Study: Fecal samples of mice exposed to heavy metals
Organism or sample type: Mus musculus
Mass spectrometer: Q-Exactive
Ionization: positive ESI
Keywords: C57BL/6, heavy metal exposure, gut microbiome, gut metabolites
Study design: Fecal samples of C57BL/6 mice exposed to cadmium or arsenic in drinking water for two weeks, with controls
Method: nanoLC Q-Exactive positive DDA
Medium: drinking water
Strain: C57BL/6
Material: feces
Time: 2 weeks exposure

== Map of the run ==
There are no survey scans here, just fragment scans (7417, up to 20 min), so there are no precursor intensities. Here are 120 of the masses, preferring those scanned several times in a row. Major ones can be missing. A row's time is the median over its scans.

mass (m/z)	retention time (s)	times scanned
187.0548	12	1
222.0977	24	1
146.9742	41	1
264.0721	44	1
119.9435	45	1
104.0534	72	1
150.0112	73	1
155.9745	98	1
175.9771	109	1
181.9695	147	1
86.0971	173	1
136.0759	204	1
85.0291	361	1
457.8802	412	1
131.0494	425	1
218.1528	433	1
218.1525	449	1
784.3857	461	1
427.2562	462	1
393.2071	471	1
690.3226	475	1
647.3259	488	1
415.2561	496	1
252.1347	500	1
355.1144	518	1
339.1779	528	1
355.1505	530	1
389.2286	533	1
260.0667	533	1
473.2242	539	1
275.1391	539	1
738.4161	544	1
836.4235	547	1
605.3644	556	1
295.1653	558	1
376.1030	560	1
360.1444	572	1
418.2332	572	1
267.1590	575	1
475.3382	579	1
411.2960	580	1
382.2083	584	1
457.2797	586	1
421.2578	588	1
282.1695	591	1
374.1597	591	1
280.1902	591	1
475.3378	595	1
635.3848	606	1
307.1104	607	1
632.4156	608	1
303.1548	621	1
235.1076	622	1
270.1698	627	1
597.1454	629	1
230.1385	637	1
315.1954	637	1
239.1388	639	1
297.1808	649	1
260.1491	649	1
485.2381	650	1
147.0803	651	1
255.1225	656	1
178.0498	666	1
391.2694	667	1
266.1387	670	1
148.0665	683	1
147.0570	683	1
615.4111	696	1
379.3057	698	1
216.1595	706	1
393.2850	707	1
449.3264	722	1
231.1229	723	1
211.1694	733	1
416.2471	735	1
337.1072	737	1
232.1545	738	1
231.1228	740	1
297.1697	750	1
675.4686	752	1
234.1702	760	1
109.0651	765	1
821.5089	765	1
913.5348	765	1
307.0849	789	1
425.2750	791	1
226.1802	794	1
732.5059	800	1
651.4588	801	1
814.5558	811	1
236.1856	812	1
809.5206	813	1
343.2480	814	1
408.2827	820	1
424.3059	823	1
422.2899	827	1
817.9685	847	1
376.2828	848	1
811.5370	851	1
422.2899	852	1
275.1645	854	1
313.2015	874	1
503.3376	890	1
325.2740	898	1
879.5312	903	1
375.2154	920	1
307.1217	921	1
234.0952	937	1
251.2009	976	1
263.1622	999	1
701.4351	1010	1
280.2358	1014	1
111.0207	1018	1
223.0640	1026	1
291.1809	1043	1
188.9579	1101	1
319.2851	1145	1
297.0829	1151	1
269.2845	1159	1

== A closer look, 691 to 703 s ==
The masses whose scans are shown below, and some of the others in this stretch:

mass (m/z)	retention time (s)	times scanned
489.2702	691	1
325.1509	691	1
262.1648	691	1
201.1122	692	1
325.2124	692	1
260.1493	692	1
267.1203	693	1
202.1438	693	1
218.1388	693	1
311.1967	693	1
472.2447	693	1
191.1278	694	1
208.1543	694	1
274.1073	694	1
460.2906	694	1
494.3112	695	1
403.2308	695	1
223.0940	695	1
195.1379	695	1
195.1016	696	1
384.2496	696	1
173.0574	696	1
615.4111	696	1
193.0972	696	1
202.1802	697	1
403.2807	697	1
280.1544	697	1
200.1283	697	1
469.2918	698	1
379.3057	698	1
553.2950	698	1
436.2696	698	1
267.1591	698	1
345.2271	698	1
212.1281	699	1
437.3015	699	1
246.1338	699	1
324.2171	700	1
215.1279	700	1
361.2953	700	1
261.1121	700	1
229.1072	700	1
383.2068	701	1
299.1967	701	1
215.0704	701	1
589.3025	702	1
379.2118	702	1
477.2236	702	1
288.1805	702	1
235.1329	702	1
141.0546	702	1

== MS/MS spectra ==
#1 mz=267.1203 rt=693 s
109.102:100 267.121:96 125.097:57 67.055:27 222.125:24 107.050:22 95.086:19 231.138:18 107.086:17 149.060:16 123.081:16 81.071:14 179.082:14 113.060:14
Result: Ion formula C12H20NaO5+; adduct and structure open. Another ion of the same compound would help confirm this.
Peak formulas, by exact mass: 67.055 C5H7+; 81.071 C6H9+ (loss of C6H11NaO5); 95.086 C7H11+ (loss of C5H9NaO5); 107.050 C7H7O+; 107.086 C8H11+ (loss of C4H9NaO5); 109.102 C8H13+ (loss of C4H7NaO5); 113.060 C6H9O2+ (loss of C6H11NaO3); 123.081 C8H11O+ (loss of C4H9NaO4); 125.097 C8H13O+ (loss of C4H7NaO4); 149.060 C9H9O2+; 267.121 C12H20NaO5+ (precursor)

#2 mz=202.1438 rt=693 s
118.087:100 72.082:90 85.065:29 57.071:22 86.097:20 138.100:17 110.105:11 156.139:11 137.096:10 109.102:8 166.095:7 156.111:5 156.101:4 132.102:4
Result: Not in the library, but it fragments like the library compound (CCCCCCCCC(=O)NC(CCC)C(=O)O) offset by -56.0626 = -C4H8. (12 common, 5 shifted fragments) That gives C10H19NO3 ([M+H]+). Suggests C4H8 fewer (shorter chain). The scaffold is a hypothesis.
Peak formulas, by exact mass: 57.071 C4H9+ (loss of C6H11NO3); 72.082 C4H10N+ (loss of C6H10O3); 85.065 C5H9O+ (loss of C5H11NO2); 86.097 C5H12N+ (loss of C5H8O3); 109.102 C8H13+ (loss of C2H7NO3); 118.087 C5H12NO2+ (loss of C5H8O); 132.102 C6H14NO2+ (loss of C4H6O); 156.139 C9H18NO+ (loss of CH2O2)

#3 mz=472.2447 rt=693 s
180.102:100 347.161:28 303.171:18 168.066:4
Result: Tentative formulas, best first: C25H34N3O6+ 0.18.

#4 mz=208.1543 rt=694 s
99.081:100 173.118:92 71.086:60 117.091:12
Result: [M+NH4]+ of C9H18O4; best candidate, uncertain: [(2R)-2,3-dihydroxypropyl] hexanoate, CCCCCC(=O)OCC(O)CO.
Peak formulas, by exact mass: 71.086 C5H11+ (loss of C4H11NO4); 99.081 C6H11O+; 117.091 C6H13O2+ (loss of C3H9NO2); 173.118 C9H17O3+ (loss of H2O + NH3)
Ranked candidates for C9H18O4 [M+NH4]+: [(2R)-2,3-dihydroxypropyl] hexanoate, CCCCCC(=O)OCC(O)CO (53%); not listed (47%)

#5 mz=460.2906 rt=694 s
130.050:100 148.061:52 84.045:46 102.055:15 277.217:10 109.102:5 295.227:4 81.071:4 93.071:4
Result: Likely formula C23H41NO8 ([M+H]+, ion C23H42NO8+). Class: Carboxylic acids and derivatives.
Peak formulas, by exact mass: 81.071 C6H9+; 84.045 C4H6NO+; 93.071 C7H9+; 102.055 C4H8NO2+; 109.102 C8H13+; 130.050 C5H8NO3+; 148.061 C5H10NO4+; 277.217 C18H29O2+ (loss of C5H13NO6); 295.227 C18H31O3+ (loss of C5H11NO5)

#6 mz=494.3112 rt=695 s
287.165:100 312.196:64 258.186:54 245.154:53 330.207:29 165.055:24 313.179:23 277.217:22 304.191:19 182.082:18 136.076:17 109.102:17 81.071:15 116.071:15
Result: Likely formula C27H43NO7 ([M+H]+, ion C27H44NO7+).
Peak formulas, by exact mass: 81.071 C6H9+; 109.102 C8H13+; 116.071 C5H10NO2+; 136.076 C8H10NO+; 165.055 C9H9O3+; 182.082 C9H12NO3+; 245.154 C16H21O2+; 258.186 C17H24NO+; 277.217 C18H29O2+; 287.165 C18H23O3+; 304.191 C18H26NO3+ (loss of C9H18O4); 312.196 C17H28O5+•; 330.207 C20H28NO3+ (loss of C7H16O4)

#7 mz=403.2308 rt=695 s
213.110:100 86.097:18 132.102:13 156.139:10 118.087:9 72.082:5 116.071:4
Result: Elutes with scan 4, and the two masses fit one molecule, C9H18O4, as [M+NH4]+ there and [2M+Na]+ here. From this scan alone: Fragments with one fitting formula: 118.087 C5H12NO2+, 86.097 C5H12N+.

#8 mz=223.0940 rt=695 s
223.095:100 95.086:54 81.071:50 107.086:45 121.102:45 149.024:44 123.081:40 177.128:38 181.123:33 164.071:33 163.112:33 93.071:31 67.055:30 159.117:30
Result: Fragments with one fitting formula: 121.102 C9H13+, 107.086 C8H11+, 95.086 C7H11+, 93.071 C7H9+, 81.071 C6H9+, 67.055 C5H7+.

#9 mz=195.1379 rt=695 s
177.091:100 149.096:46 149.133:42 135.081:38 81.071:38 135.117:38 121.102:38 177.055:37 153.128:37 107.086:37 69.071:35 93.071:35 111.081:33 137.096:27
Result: Neutral losses: C2H2O to 153.128, CH2O2 to 149.133, C2H6O to 149.096, C2H4O2 to 135.117. Fragments with one fitting formula: 149.133 C11H17+, 135.117 C10H15+, 121.102 C9H13+, 107.086 C8H11+, 93.071 C7H9+, 81.071 C6H9+, 69.071 C5H9+.

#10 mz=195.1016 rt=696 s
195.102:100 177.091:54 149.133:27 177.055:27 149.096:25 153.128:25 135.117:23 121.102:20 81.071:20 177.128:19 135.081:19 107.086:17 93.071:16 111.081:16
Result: Ion formula C11H15O3+; adduct and structure open.
Peak formulas, by exact mass: 81.071 C6H9+ (loss of C5H6O3); 93.071 C7H9+ (loss of C4H6O3); 107.086 C8H11+ (loss of C3H4O3); 111.081 C7H11O+ (loss of C4H4O2); 121.102 C9H13+ (loss of C2H2O3); 135.081 C9H11O+ (loss of C2H4O2); 149.096 C10H13O+ (loss of CH2O2); 177.091 C11H13O2+ (loss of H2O); 195.102 C11H15O3+ (precursor)

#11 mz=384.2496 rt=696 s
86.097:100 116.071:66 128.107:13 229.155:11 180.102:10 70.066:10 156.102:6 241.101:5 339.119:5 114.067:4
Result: Likely formula C19H33N3O5 ([M+H]+, ion C19H34N3O5+).
Peak formulas, by exact mass: 70.066 C4H8N+; 86.097 C5H12N+; 114.067 C4H8N3O+; 116.071 C5H10NO2+; 128.107 C7H14NO+; 156.102 C8H14NO2+; 180.102 C10H14NO2+; 229.155 C11H21N2O3+ (loss of C8H13NO2)
Ranked candidates for C19H33N3O5 [M+H]+: CCC(C)C(NC(C)=O)C(=O)NC(C(=O)N1CCCC1C(=O)O)C(C)CC (in silico) (6%); CCC(C)C(NC(C)=O)C(=O)NC(CC(C)C)C(=O)N1CCCC1C(=O)O (in silico) (5%); not listed (89%)

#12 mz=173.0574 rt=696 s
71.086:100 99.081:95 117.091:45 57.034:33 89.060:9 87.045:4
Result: Ion formula probably C9H10NaO2+. Another ion of the same compound would help confirm this. Some main peaks are unassigned, so the spectrum may be mixed.

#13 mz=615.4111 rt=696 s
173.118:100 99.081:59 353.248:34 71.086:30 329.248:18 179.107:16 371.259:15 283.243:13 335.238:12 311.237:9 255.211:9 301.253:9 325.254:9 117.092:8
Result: Fragments with one fitting formula: 71.086 C5H11+.

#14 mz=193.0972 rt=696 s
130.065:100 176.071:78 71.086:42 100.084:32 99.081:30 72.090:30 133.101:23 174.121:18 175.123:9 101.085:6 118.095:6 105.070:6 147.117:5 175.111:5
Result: Ion formula C10H13N2O2+; adduct and structure open.
Peak formulas, by exact mass: 99.081 C6H11O+ (loss of C4H2N2O); 105.070 C8H9+ (loss of C2H4N2O2); 130.065 C9H8N+ (loss of CH5NO2); 176.071 C10H10NO2+ (loss of NH3)
Ranked candidates for C10H9NO2 [M+NH4]+: Indole-3-acetic acid, O=C(O)Cc1c[nH]c2ccccc12 (49%); not listed (51%)

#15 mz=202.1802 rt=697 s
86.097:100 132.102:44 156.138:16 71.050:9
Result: Likely formula C11H23NO2 ([M+H]+, ion C11H24NO2+). Class: Carboxylic acids and derivatives.
Peak formulas, by exact mass: 71.050 C4H7O+ (loss of C7H17NO); 86.097 C5H12N+ (loss of C6H12O2); 132.102 C6H14NO2+ (loss of C5H10); 156.138 C9H18NO+ (loss of C2H6O)

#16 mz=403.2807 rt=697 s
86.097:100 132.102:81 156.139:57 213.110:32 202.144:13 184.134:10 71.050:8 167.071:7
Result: Ion formula C20H39N2O6+; adduct and structure open.
Peak formulas, by exact mass: 71.050 C4H7O+; 86.097 C5H12N+; 132.102 C6H14NO2+; 156.139 C9H18NO+; 167.071 C9H11O3+; 184.134 C10H18NO2+; 202.144 C10H20NO3+; 213.110 C6H17N2O6+ (loss of C14H22)
Ranked candidates for C10H19NO3 [2M+H]+: C4:0 N-Acyl Leucine, CCCC(=O)NC(CC(C)C)C(=O)O (21%); N-butyryl-isoleucine, CCCC(=O)NC(C(=O)O)C(C)CC (14%); 2-(butanoylamino)hexanoic acid, CCCCC(NC(=O)CCC)C(=O)O (6%); not listed (59%)

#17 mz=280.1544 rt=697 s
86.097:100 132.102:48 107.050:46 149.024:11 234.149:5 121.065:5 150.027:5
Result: Ion formula C15H22NO4+; adduct and structure open. Class: Carboxylic acids and derivatives.
Peak formulas, by exact mass: 86.097 C5H12N+ (loss of C10H10O4); 107.050 C7H7O+ (loss of C8H15NO3); 121.065 C8H9O+ (loss of C7H13NO3); 132.102 C6H14NO2+ (loss of C9H8O2); 149.024 C8H5O3+ (loss of C7H17NO); 234.149 C14H20NO2+ (loss of CH2O2)

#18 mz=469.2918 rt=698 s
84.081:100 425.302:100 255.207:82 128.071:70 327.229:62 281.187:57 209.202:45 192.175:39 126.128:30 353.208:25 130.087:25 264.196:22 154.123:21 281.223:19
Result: Ion formula probably C24H41N2O7+.
Peak formulas, by exact mass: 84.081 C5H10N+; 126.128 C8H16N+; 128.071 C6H10NO2+; 130.087 C6H12NO2+; 154.123 C9H16NO+; 192.175 C13H22N+; 209.202 C13H25N2+; 255.207 C14H27N2O2+; 264.196 C16H26NO2+; 281.187 C15H25N2O3+ (loss of C9H16O4); 281.223 C16H29N2O2+ (loss of C8H12O5); 327.229 C17H31N2O4+ (loss of C7H10O3); 353.208 C18H29N2O5+ (loss of C6H12O2); 425.302 C23H41N2O5+ (loss of CO2)

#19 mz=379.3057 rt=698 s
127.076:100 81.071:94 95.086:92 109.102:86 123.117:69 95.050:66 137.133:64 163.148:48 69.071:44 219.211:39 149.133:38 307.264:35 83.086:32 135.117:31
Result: Ion formula C20H43O6+; adduct and structure open. Another ion of the same compound would help confirm this.
Peak formulas, by exact mass: 69.071 C5H9+; 81.071 C6H9+; 83.086 C6H11+; 95.050 C6H7O+; 95.086 C7H11+; 109.102 C8H13+; 123.117 C9H15+; 127.076 C7H11O2+; 135.117 C10H15+; 137.133 C10H17+; 149.133 C11H17+; 163.148 C12H19+; 307.264 C20H35O2+

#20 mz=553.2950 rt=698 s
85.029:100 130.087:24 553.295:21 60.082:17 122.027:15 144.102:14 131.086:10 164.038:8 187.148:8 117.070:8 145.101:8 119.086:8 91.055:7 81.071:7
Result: Fragments with one fitting formula: 145.101 C11H13+, 131.086 C10H11+, 119.086 C9H11+, 117.070 C9H9+, 91.055 C7H7+, 85.029 C4H5O2+, 81.071 C6H9+, 60.082 C3H10N+.

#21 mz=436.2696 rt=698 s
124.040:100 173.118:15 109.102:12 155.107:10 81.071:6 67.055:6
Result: Ion formula probably C24H38NO6+. Another ion of the same compound would help confirm this.
Peak formulas, by exact mass: 67.055 C5H7+; 81.071 C6H9+; 109.102 C8H13+; 124.040 C6H6NO2+; 155.107 C9H15O2+; 173.118 C9H17O3+

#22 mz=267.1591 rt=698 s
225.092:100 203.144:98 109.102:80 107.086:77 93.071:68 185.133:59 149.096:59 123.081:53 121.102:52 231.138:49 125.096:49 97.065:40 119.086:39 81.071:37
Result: Ion formula C15H23O4+; adduct and structure open.
Peak formulas, by exact mass: 81.071 C6H9+ (loss of C9H14O4); 93.071 C7H9+ (loss of C8H14O4); 97.065 C6H9O+ (loss of C9H14O3); 107.086 C8H11+ (loss of C7H12O4); 109.102 C8H13+ (loss of C7H10O4); 119.086 C9H11+ (loss of C6H12O4); 121.102 C9H13+ (loss of C6H10O4); 123.081 C8H11O+ (loss of C7H12O3); 125.096 C8H13O+ (loss of C7H10O3); 149.096 C10H13O+ (loss of C5H10O3); 185.133 C14H17+; 203.144 C14H19O+ (loss of CH2O2 + H2O); 231.138 C15H19O2+ (loss of 2 H2O)

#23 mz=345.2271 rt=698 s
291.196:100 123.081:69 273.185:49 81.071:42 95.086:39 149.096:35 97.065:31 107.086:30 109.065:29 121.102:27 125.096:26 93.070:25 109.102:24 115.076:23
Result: Neutral losses: 3 H2O to 291.196. Fragments with one fitting formula: 121.102 C9H13+, 109.102 C8H13+, 107.086 C8H11+, 95.086 C7H11+, 93.070 C7H9+, 81.071 C6H9+.

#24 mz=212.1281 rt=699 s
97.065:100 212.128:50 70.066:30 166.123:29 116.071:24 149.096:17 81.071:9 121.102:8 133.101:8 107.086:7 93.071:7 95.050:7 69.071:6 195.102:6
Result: Likely formula C11H17NO3 ([M+H]+, ion C11H18NO3+). Class: Carboxylic acids and derivatives.
Peak formulas, by exact mass: 69.071 C5H9+ (loss of C6H9NO3); 70.066 C4H8N+ (loss of C7H10O3); 81.071 C6H9+ (loss of C5H9NO3); 93.071 C7H9+ (loss of C4H9NO3); 95.050 C6H7O+ (loss of C5H11NO2); 97.065 C6H9O+ (loss of C5H9NO2); 107.086 C8H11+ (loss of C3H7NO3); 116.071 C5H10NO2+ (loss of C6H8O); 121.102 C9H13+ (loss of C2H5NO3); 133.101 C10H13+ (loss of CH5NO3); 149.096 C10H13O+ (loss of CH5NO2); 166.123 C10H16NO+ (loss of CH2O2); 195.102 C11H15O3+ (loss of NH3); 212.128 C11H18NO3+ (precursor)
Ranked candidates for C11H17NO3 [M+H]+: CCCC=CC(=O)N1CCCC1C(=O)O (in silico) (8%); 1-[(E)-4-methylpent-2-enoyl]pyrrolidine-2-carboxylic acid, CC(C)C=CC(=O)N1CCCC1C(=O)O (3%); not listed (89%)

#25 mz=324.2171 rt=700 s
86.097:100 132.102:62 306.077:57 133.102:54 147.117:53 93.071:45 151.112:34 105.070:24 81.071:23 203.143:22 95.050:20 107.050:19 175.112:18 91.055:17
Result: [M+H]+ of C18H29NO4; probably JA-L-Ile, CCC=CCC1C(=O)CCC1CC(=O)NC(C(=O)O)C(C)CC or a near isomer.
Peak formulas, by exact mass: 81.071 C6H9+; 86.097 C5H12N+; 91.055 C7H7+; 93.071 C7H9+; 95.050 C6H7O+; 105.070 C8H9+; 107.050 C7H7O+; 132.102 C6H14NO2+ (loss of C12H16O2); 133.102 C10H13+ (loss of C8H17NO4); 147.117 C11H15+ (loss of C7H15NO4); 151.112 C10H15O+ (loss of C8H15NO3); 175.112 C12H15O+ (loss of C6H15NO3); 203.143 C14H19O+ (loss of C4H11NO3)

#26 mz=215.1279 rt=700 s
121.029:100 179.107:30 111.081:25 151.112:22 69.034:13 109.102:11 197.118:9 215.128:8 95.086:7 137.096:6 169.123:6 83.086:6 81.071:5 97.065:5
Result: Likely formula C11H18O4 ([M+H]+, ion C11H19O4+).
Peak formulas, by exact mass: 69.034 C4H5O+ (loss of C7H14O3); 81.071 C6H9+ (loss of C5H10O4); 83.086 C6H11+ (loss of C5H8O4); 95.086 C7H11+ (loss of C4H8O4); 97.065 C6H9O+ (loss of C5H10O3); 109.102 C8H13+ (loss of C3H6O4); 111.081 C7H11O+ (loss of C4H8O3); 137.096 C9H13O+ (loss of C2H6O3); 151.112 C10H15O+ (loss of CH2O2 + H2O); 169.123 C10H17O2+ (loss of CH2O2); 179.107 C11H15O2+ (loss of 2 H2O); 197.118 C11H17O3+ (loss of H2O); 215.128 C11H19O4+ (precursor)

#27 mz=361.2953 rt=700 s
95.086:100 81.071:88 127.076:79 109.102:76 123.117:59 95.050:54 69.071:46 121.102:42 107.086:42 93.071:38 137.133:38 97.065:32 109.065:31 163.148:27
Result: Fragments with one fitting formula: 137.133 C10H17+, 123.117 C9H15+, 121.102 C9H13+, 109.102 C8H13+, 107.086 C8H11+, 95.086 C7H11+, 95.050 C6H7O+, 93.071 C7H9+, 81.071 C6H9+, 69.071 C5H9+.

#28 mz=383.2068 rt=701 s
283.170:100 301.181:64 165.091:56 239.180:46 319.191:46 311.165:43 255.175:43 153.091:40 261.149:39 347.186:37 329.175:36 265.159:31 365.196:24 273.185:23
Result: Neutral losses: H2O to 365.196, 2 H2O to 347.186, 3 H2O to 329.175, CH2O2 + H2O to 319.191.

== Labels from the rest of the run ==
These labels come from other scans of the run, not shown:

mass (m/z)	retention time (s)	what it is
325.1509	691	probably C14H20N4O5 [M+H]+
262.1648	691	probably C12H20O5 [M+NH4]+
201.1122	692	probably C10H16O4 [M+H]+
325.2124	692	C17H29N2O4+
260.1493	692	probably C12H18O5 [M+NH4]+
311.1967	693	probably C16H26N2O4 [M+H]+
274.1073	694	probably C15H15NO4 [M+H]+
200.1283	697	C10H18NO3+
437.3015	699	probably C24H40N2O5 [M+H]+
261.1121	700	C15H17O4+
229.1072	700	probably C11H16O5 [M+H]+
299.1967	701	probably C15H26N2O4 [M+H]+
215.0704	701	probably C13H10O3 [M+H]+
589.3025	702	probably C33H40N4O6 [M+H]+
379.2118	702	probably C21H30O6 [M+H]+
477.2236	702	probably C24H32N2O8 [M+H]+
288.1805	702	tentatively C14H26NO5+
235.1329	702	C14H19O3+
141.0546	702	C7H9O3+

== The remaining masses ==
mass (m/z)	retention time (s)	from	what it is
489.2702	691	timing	probably [2M+H]+ of the molecule that gives 262.1648 (C12H20O5)
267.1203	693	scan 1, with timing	probably [M+Na]+ of the molecule that gives 262.1648 (C12H20O5)
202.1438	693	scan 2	probably C10H19NO3 [M+H]+
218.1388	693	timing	probably [M+NH4]+ of the molecule that gives 201.1122 (C10H16O4)
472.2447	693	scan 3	unknown
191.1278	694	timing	probably [M+H]+ of the molecule that gives 208.1543 (tentatively [(2R)-2,3-dihydroxypropyl] hexanoate)
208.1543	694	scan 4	tentatively [(2R)-2,3-dihydroxypropyl] hexanoate, C9H18O4 [M+NH4]+
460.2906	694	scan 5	probably C23H41NO8 [M+H]+
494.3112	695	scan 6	probably C27H43NO7 [M+H]+
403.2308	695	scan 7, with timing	probably [2M+Na]+ of the molecule that gives 208.1543 (tentatively [(2R)-2,3-dihydroxypropyl] hexanoate)
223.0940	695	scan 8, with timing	probably [M+Na]+ of the molecule that gives 201.1122 (C10H16O4)
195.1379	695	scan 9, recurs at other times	unknown (perhaps background, or a peak's tail)
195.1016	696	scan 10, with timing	probably [M+H-NH3]+ of the molecule that gives 212.1281 (C11H17NO3)
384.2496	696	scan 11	probably C19H33N3O5 [M+H]+
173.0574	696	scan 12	tentatively C9H10NaO2+ (the spectrum may be mixed)
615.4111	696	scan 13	unknown
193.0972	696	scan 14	C10H13N2O2+
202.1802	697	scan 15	probably C11H23NO2 [M+H]+
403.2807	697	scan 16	C20H39N2O6+
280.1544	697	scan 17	C15H22NO4+
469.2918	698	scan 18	tentatively C24H41N2O7+
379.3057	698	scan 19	probably C20H43O6+
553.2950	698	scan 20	unknown
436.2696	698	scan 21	tentatively C24H38NO6+
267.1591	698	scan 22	C15H23O4+
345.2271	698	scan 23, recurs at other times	unknown (perhaps background, or a peak's tail)
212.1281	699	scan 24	probably C11H17NO3 [M+H]+
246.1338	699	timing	probably [M+NH4]+ of the molecule that gives 229.1072 (C11H16O5)
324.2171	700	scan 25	likely JA-L-Ile or an isomer, C18H29NO4 [M+H]+
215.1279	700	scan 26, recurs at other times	probably C11H18O4 [M+H]+ (perhaps background, or a peak's tail)
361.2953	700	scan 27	unknown
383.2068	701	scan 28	unknown

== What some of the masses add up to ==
- At 691 s, 3 masses probably come from one molecule, C12H20O5: 262.1648 [M+NH4]+, 267.1203 [M+Na]+ and 489.2702 [2M+H]+.
- At 692 s, 3 masses probably come from one molecule, C10H16O4: 201.1122 [M+H]+, 223.0940 [M+Na]+ and 218.1388 [M+NH4]+.
- At 694 s, 3 masses probably come from one molecule, tentatively [(2R)-2,3-dihydroxypropyl] hexanoate (C9H18O4): 208.1543 [M+NH4]+, 191.1278 [M+H]+ and 403.2308 [2M+Na]+.
- At 699 s, 2 masses probably come from one molecule, C11H17NO3: 212.1281 [M+H]+ and 195.1016 [M+H-NH3]+.
- At 700 s, 2 masses probably come from one molecule, C11H16O5: 229.1072 [M+H]+ and 246.1338 [M+NH4]+.